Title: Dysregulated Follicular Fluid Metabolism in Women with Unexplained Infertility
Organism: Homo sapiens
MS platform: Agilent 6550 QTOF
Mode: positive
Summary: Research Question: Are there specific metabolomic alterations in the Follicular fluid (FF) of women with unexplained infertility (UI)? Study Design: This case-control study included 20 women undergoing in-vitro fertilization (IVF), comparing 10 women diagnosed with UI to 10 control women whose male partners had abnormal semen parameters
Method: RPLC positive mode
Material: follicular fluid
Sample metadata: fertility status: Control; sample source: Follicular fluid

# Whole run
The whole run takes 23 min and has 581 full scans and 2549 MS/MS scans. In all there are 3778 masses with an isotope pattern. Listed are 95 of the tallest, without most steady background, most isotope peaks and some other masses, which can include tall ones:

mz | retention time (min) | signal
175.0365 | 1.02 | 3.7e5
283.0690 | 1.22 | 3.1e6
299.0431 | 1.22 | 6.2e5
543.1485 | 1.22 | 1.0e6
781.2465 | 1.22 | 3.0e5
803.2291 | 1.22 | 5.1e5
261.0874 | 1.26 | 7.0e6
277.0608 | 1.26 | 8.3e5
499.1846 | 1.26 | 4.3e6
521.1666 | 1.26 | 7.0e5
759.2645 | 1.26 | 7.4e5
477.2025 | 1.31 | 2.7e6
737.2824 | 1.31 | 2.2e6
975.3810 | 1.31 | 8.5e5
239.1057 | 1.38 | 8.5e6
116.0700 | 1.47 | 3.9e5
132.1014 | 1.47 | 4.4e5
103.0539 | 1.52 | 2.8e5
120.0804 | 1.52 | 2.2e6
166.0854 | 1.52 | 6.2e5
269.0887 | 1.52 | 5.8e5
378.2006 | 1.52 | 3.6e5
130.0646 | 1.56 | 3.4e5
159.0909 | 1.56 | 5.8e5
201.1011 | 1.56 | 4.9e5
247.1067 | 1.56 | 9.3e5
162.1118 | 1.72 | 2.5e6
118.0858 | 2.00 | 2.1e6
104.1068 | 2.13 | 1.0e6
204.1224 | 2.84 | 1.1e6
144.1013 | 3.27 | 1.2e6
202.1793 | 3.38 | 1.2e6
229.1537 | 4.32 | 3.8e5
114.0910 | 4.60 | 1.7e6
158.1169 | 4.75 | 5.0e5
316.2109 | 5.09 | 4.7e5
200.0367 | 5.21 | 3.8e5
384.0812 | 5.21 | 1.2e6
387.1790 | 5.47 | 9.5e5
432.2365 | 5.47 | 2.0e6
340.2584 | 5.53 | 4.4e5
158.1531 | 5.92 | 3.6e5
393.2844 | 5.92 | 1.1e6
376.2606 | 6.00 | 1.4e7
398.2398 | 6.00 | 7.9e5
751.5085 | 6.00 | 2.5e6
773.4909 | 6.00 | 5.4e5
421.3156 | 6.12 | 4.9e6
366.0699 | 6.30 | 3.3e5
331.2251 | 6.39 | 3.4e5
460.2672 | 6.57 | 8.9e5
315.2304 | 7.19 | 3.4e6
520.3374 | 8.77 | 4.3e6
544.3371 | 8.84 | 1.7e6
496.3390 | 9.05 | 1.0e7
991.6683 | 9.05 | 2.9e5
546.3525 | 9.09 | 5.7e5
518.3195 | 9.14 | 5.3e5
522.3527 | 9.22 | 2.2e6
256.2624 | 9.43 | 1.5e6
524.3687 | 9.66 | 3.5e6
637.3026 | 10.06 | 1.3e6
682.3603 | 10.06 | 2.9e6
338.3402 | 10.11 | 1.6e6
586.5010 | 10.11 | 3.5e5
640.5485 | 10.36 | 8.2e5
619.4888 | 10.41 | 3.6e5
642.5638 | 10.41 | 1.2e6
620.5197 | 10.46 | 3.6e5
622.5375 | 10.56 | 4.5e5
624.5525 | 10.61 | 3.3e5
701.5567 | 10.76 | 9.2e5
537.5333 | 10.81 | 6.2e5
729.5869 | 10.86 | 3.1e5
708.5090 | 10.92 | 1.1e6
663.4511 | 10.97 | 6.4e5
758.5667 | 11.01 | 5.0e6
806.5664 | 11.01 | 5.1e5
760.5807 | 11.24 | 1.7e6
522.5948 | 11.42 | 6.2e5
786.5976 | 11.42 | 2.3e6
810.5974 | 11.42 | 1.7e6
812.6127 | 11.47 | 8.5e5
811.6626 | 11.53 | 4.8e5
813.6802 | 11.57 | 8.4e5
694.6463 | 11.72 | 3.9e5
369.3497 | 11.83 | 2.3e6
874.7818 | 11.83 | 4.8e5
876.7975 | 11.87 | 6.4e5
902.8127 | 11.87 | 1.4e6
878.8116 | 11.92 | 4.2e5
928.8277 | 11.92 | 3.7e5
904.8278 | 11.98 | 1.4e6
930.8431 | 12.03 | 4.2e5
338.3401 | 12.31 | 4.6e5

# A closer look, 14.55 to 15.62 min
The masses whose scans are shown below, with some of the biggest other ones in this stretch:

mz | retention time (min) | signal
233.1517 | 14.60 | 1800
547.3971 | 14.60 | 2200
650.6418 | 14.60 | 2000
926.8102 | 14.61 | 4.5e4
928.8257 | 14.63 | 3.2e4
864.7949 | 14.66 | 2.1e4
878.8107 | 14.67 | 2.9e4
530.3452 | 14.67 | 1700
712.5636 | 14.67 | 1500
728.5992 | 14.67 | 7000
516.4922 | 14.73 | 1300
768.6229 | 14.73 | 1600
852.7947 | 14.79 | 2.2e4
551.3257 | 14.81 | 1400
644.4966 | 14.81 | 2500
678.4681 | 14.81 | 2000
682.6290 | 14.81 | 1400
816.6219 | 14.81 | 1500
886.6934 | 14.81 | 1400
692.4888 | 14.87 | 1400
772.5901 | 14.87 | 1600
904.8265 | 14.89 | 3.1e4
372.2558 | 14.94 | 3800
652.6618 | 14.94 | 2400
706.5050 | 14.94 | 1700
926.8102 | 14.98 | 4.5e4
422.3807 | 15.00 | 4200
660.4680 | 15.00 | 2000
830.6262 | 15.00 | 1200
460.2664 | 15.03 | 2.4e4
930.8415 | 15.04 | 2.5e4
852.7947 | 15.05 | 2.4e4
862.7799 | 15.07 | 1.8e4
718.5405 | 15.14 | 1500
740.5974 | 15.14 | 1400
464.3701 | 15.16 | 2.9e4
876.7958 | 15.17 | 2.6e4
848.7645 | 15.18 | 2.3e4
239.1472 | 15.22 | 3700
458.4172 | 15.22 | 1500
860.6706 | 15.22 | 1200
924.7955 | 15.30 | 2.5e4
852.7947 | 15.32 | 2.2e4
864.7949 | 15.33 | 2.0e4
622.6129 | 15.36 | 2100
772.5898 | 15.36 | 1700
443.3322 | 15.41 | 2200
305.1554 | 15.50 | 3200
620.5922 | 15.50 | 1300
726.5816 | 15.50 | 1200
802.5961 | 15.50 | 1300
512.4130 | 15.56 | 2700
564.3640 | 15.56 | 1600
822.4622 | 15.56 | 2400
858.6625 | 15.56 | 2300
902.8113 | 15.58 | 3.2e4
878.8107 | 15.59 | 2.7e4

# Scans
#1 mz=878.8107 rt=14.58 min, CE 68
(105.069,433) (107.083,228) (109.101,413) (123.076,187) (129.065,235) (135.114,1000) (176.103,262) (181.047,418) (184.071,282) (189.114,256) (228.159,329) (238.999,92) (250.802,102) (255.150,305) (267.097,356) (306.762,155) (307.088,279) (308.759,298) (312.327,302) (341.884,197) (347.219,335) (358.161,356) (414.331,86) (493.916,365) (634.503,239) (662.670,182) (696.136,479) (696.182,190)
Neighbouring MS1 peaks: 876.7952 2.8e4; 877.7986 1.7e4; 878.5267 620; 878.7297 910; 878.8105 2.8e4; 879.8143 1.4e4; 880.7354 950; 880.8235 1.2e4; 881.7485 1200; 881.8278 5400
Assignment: Best ion formula, uncertain: C55H108NO6+. This scan alone may not settle the call. Some main peaks are unassigned, so the spectrum may be mixed.

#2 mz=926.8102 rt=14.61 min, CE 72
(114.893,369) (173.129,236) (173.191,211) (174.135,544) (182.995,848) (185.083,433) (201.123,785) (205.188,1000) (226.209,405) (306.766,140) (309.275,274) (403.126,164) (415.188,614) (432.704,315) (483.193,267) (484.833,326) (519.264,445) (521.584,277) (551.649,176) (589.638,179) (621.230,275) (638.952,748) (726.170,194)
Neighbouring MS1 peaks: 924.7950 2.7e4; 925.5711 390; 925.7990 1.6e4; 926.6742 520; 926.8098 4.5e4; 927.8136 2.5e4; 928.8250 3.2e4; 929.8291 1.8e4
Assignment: Best ion formula, uncertain: C59H108NO6+. This scan alone may not settle the call. Some main peaks are unassigned, so the spectrum may be mixed.

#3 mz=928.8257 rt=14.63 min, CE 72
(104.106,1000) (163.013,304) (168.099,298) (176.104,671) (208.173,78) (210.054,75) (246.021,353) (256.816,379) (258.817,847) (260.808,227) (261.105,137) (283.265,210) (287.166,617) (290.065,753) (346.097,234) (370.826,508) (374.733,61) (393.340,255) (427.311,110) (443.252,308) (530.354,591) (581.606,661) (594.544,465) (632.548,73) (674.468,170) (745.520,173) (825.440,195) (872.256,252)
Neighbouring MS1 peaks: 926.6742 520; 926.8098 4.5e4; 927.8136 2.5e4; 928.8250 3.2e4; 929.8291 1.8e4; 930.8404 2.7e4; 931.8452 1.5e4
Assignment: Best ion formula, uncertain: C59H110NO6+. This scan alone may not settle the call.

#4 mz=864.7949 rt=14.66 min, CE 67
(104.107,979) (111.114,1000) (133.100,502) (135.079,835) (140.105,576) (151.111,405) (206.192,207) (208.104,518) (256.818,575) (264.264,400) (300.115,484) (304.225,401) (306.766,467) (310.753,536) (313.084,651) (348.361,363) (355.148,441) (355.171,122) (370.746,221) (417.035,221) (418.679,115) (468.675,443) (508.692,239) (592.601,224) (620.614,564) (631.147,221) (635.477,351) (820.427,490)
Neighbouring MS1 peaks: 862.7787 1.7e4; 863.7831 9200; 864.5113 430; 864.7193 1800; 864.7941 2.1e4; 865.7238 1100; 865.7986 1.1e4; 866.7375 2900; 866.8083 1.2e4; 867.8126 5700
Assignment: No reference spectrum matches. No confident formula. Low-mass fragments fit 151.111 C10H15O+, 135.079 C9H11O+, 133.100 C10H13+.

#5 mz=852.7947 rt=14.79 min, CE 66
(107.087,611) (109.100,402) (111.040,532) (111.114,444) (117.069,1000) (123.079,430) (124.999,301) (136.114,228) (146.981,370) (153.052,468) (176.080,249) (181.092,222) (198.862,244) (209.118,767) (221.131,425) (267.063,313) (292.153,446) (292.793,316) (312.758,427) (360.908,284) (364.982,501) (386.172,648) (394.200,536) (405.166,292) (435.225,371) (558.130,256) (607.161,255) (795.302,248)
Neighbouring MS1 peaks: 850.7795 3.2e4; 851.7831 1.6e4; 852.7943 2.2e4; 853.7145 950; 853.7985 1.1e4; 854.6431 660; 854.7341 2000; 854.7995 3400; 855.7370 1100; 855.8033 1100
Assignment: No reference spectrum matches. No confident formula. Low-mass fragments fit 117.069 C9H9+, 109.100 C8H13+.

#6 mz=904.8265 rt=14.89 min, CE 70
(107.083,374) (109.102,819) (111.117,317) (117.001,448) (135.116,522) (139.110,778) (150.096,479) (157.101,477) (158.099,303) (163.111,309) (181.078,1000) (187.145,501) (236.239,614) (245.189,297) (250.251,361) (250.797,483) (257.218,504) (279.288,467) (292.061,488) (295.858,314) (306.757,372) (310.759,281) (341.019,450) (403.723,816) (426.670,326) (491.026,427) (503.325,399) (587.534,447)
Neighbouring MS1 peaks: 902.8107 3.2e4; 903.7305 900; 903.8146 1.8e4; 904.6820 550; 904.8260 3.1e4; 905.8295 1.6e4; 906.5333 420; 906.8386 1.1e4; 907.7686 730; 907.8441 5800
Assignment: Best ion formula, uncertain: C57H110NO6+. This scan alone may not settle the call. Some main peaks are unassigned, so the spectrum may be mixed.

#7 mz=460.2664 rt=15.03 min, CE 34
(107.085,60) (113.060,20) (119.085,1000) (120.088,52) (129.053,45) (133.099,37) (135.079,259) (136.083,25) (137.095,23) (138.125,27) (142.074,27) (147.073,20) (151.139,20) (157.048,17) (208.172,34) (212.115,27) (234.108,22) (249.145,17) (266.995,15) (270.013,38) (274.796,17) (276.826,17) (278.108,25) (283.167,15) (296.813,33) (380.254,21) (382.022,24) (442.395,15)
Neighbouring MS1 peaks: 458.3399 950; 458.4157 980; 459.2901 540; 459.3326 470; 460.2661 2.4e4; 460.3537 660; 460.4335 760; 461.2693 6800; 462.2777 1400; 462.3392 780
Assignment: Best ion formula, uncertain: C26H38NO6+. Confidence 0.72.

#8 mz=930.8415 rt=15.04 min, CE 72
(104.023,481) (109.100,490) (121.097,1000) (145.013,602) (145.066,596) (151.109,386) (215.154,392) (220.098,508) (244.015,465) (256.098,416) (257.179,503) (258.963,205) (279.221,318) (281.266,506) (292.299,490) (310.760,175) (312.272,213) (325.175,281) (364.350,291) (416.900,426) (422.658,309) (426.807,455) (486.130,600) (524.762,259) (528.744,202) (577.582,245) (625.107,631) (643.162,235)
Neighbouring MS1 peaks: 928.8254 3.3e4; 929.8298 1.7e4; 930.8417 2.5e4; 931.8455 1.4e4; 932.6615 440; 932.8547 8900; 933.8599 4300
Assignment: Best ion formula, uncertain: C59H112NO6+.

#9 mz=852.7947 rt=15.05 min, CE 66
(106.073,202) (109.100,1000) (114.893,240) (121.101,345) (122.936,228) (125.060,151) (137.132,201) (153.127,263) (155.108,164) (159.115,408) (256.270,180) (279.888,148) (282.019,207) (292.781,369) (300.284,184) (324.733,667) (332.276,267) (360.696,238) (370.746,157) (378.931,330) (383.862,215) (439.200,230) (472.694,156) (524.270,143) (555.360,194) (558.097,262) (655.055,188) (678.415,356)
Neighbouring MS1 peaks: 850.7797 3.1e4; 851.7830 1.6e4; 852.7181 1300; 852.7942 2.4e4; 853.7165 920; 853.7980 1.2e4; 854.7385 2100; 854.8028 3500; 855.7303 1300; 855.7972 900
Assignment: Best ion formula, uncertain: C53H106NO6+. This scan alone may not settle the call. Some main peaks are unassigned, so the spectrum may be mixed.

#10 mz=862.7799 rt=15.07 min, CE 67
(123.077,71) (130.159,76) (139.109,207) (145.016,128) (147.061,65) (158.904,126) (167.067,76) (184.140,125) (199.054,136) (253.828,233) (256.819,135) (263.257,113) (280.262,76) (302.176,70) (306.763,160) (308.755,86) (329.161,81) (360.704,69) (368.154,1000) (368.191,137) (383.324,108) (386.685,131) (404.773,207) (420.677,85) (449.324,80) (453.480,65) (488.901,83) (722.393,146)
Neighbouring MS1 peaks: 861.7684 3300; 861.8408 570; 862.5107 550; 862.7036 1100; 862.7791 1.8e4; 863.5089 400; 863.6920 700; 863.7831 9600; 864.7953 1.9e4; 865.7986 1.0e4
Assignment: Best ion formula, uncertain: C54H104NO6+. Some main peaks are unassigned, so the spectrum may be mixed.

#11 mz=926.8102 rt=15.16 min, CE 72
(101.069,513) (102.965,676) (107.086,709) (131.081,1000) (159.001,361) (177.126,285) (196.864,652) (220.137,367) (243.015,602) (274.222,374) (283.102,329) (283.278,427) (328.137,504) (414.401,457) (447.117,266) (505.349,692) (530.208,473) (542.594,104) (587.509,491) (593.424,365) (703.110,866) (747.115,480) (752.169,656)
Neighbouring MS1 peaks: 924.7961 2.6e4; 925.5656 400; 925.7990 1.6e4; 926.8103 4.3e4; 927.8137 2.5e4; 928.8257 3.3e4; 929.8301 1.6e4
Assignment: Best ion formula, uncertain: C59H108NO6+. This scan alone may not settle the call. Some main peaks are unassigned, so the spectrum may be mixed.

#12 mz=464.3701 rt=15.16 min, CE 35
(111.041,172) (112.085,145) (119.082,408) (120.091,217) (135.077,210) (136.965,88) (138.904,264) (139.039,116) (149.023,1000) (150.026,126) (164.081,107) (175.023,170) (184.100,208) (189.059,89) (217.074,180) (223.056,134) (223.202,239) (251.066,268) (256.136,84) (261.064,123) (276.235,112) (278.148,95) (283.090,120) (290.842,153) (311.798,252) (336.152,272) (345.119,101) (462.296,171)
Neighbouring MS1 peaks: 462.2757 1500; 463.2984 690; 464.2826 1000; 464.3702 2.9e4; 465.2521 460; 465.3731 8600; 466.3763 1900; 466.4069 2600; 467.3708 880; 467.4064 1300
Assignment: Best ion formula, uncertain: C28H50NO4+. This scan alone may not settle the call. Some main peaks are unassigned, so the spectrum may be mixed.

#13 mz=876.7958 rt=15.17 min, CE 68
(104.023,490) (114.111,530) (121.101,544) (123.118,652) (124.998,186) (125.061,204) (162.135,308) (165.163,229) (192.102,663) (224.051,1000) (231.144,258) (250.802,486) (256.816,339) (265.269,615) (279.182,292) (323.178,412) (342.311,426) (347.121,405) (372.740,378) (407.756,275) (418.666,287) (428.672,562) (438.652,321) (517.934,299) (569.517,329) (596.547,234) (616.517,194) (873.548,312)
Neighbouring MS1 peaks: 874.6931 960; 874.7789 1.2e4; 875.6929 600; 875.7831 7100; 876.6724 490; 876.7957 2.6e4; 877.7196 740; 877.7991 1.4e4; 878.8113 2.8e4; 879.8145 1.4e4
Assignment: Best ion formula, uncertain: C55H106NO6+. This scan alone may not settle the call. Some main peaks are unassigned, so the spectrum may be mixed.

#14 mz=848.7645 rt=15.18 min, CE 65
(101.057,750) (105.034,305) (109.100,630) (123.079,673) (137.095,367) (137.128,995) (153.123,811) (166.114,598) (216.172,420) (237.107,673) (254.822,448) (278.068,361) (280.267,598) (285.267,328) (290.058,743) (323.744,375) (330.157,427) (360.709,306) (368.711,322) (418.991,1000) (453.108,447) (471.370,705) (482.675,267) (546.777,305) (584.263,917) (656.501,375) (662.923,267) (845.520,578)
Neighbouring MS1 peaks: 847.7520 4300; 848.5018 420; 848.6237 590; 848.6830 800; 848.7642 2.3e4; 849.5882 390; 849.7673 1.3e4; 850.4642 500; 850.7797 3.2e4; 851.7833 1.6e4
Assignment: Best ion formula, uncertain: C53H102NO6+. This scan alone may not settle the call. Some main peaks are unassigned, so the spectrum may be mixed.

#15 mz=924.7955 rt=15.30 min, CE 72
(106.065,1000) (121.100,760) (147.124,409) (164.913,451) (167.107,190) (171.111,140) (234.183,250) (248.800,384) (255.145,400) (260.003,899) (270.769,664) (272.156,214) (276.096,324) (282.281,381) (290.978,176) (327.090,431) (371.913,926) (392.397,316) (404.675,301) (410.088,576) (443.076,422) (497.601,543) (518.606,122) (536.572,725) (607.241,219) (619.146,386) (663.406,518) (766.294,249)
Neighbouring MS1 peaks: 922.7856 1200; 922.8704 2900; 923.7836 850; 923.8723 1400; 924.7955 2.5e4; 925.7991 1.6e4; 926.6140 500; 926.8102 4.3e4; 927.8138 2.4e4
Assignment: Best ion formula, uncertain: C57H107NNaO6+. This ion alone may not settle the call.

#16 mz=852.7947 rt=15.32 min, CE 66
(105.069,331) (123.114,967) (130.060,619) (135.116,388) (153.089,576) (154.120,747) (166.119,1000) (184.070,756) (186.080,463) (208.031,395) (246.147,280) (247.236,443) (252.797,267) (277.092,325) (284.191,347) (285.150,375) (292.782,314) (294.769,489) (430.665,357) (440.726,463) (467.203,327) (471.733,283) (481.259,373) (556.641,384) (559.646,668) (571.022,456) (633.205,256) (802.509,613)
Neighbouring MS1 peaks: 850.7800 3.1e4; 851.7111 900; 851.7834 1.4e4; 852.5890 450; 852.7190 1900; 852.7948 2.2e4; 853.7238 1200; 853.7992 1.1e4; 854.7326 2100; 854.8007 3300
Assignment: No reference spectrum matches. No confident formula. Low-mass fragments fit 105.069 C8H9+.

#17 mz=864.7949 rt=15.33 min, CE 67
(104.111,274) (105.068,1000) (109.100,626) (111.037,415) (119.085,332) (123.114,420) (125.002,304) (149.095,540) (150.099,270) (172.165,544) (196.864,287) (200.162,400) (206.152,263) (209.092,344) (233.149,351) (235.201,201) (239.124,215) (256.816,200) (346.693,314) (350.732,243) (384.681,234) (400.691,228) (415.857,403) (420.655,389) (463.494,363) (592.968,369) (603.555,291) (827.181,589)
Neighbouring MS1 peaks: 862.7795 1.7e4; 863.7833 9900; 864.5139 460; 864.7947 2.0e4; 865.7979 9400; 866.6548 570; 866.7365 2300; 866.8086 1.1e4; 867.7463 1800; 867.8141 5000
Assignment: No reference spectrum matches. No confident formula. Low-mass fragments fit 149.095 C10H13O+, 109.100 C8H13+.

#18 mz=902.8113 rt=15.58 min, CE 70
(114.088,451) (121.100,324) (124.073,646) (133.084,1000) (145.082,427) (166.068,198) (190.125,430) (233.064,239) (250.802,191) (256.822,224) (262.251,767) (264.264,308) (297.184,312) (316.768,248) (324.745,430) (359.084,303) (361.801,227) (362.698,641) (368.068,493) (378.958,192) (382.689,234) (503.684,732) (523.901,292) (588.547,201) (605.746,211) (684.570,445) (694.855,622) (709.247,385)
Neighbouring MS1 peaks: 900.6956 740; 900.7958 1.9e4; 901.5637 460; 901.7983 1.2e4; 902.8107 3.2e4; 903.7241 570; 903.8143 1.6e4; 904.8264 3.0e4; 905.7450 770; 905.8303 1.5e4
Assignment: Best ion formula, uncertain: C57H108NO6+. Some main peaks are unassigned, so the spectrum may be mixed.

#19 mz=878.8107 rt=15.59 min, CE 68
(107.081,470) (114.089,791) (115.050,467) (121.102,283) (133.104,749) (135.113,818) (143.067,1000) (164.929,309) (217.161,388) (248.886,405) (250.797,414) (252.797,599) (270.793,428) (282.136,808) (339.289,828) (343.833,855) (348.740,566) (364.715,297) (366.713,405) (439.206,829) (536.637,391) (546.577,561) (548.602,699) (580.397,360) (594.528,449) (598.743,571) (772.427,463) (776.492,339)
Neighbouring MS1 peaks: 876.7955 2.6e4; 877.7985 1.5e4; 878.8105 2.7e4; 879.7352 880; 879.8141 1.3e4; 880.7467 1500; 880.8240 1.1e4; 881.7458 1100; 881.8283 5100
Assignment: Best ion formula, uncertain: C55H108NO6+. This scan alone may not settle the call. Some main peaks are unassigned, so the spectrum may be mixed.

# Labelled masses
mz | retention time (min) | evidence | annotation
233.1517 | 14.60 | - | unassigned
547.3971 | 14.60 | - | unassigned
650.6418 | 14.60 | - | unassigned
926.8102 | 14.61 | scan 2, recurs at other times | tentatively C59H108NO6+ (the spectrum may be mixed) (perhaps background, or a peak's tail)
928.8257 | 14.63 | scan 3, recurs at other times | tentatively C59H110NO6+ (perhaps background, or a peak's tail)
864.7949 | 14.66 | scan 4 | unassigned
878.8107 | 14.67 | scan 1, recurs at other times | tentatively C55H108NO6+ (the spectrum may be mixed) (perhaps background, or a peak's tail)
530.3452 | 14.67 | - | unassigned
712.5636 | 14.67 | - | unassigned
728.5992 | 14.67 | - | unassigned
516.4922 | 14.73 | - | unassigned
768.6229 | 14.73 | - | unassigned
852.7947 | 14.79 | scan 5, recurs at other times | unassigned (perhaps background, or a peak's tail)
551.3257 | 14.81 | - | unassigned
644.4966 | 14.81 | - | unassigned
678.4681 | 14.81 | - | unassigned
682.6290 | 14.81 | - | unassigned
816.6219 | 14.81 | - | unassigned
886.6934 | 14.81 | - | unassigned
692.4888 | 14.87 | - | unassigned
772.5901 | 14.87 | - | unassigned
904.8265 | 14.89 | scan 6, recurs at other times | tentatively C57H110NO6+ (the spectrum may be mixed) (perhaps background, or a peak's tail)
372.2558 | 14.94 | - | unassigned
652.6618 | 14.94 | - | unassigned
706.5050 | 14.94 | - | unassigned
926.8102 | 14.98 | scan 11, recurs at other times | tentatively C59H108NO6+ (the spectrum may be mixed) (perhaps background, or a peak's tail)
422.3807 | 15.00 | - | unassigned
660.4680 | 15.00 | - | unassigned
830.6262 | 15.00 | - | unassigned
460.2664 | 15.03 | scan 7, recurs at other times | tentatively C26H38NO6+ (perhaps background, or a peak's tail)
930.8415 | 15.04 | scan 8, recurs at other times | tentatively C59H112NO6+ (perhaps background, or a peak's tail)
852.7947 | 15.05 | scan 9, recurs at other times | tentatively C53H106NO6+ (the spectrum may be mixed) (perhaps background, or a peak's tail)
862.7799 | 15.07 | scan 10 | tentatively C54H104NO6+ (the spectrum may be mixed)
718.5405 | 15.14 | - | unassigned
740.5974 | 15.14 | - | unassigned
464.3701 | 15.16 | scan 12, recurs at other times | tentatively C28H50NO4+ (the spectrum may be mixed) (perhaps background, or a peak's tail)
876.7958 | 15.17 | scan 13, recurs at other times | tentatively C55H106NO6+ (the spectrum may be mixed) (perhaps background, or a peak's tail)
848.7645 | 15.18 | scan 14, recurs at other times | tentatively C53H102NO6+ (the spectrum may be mixed) (perhaps background, or a peak's tail)
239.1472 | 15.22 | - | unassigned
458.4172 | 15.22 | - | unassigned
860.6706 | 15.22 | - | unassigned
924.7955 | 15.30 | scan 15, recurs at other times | tentatively C57H107NNaO6+ (perhaps background, or a peak's tail)
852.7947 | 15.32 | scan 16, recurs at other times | unassigned (perhaps background, or a peak's tail)
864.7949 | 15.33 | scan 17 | unassigned
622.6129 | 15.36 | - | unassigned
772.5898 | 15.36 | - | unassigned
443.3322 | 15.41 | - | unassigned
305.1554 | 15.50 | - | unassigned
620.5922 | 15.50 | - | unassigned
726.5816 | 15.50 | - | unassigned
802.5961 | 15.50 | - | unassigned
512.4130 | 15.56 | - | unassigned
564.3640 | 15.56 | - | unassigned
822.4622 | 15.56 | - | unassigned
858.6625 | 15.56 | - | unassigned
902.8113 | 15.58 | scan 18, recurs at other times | tentatively C57H108NO6+ (the spectrum may be mixed) (perhaps background, or a peak's tail)
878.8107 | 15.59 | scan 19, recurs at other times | tentatively C55H108NO6+ (the spectrum may be mixed) (perhaps background, or a peak's tail)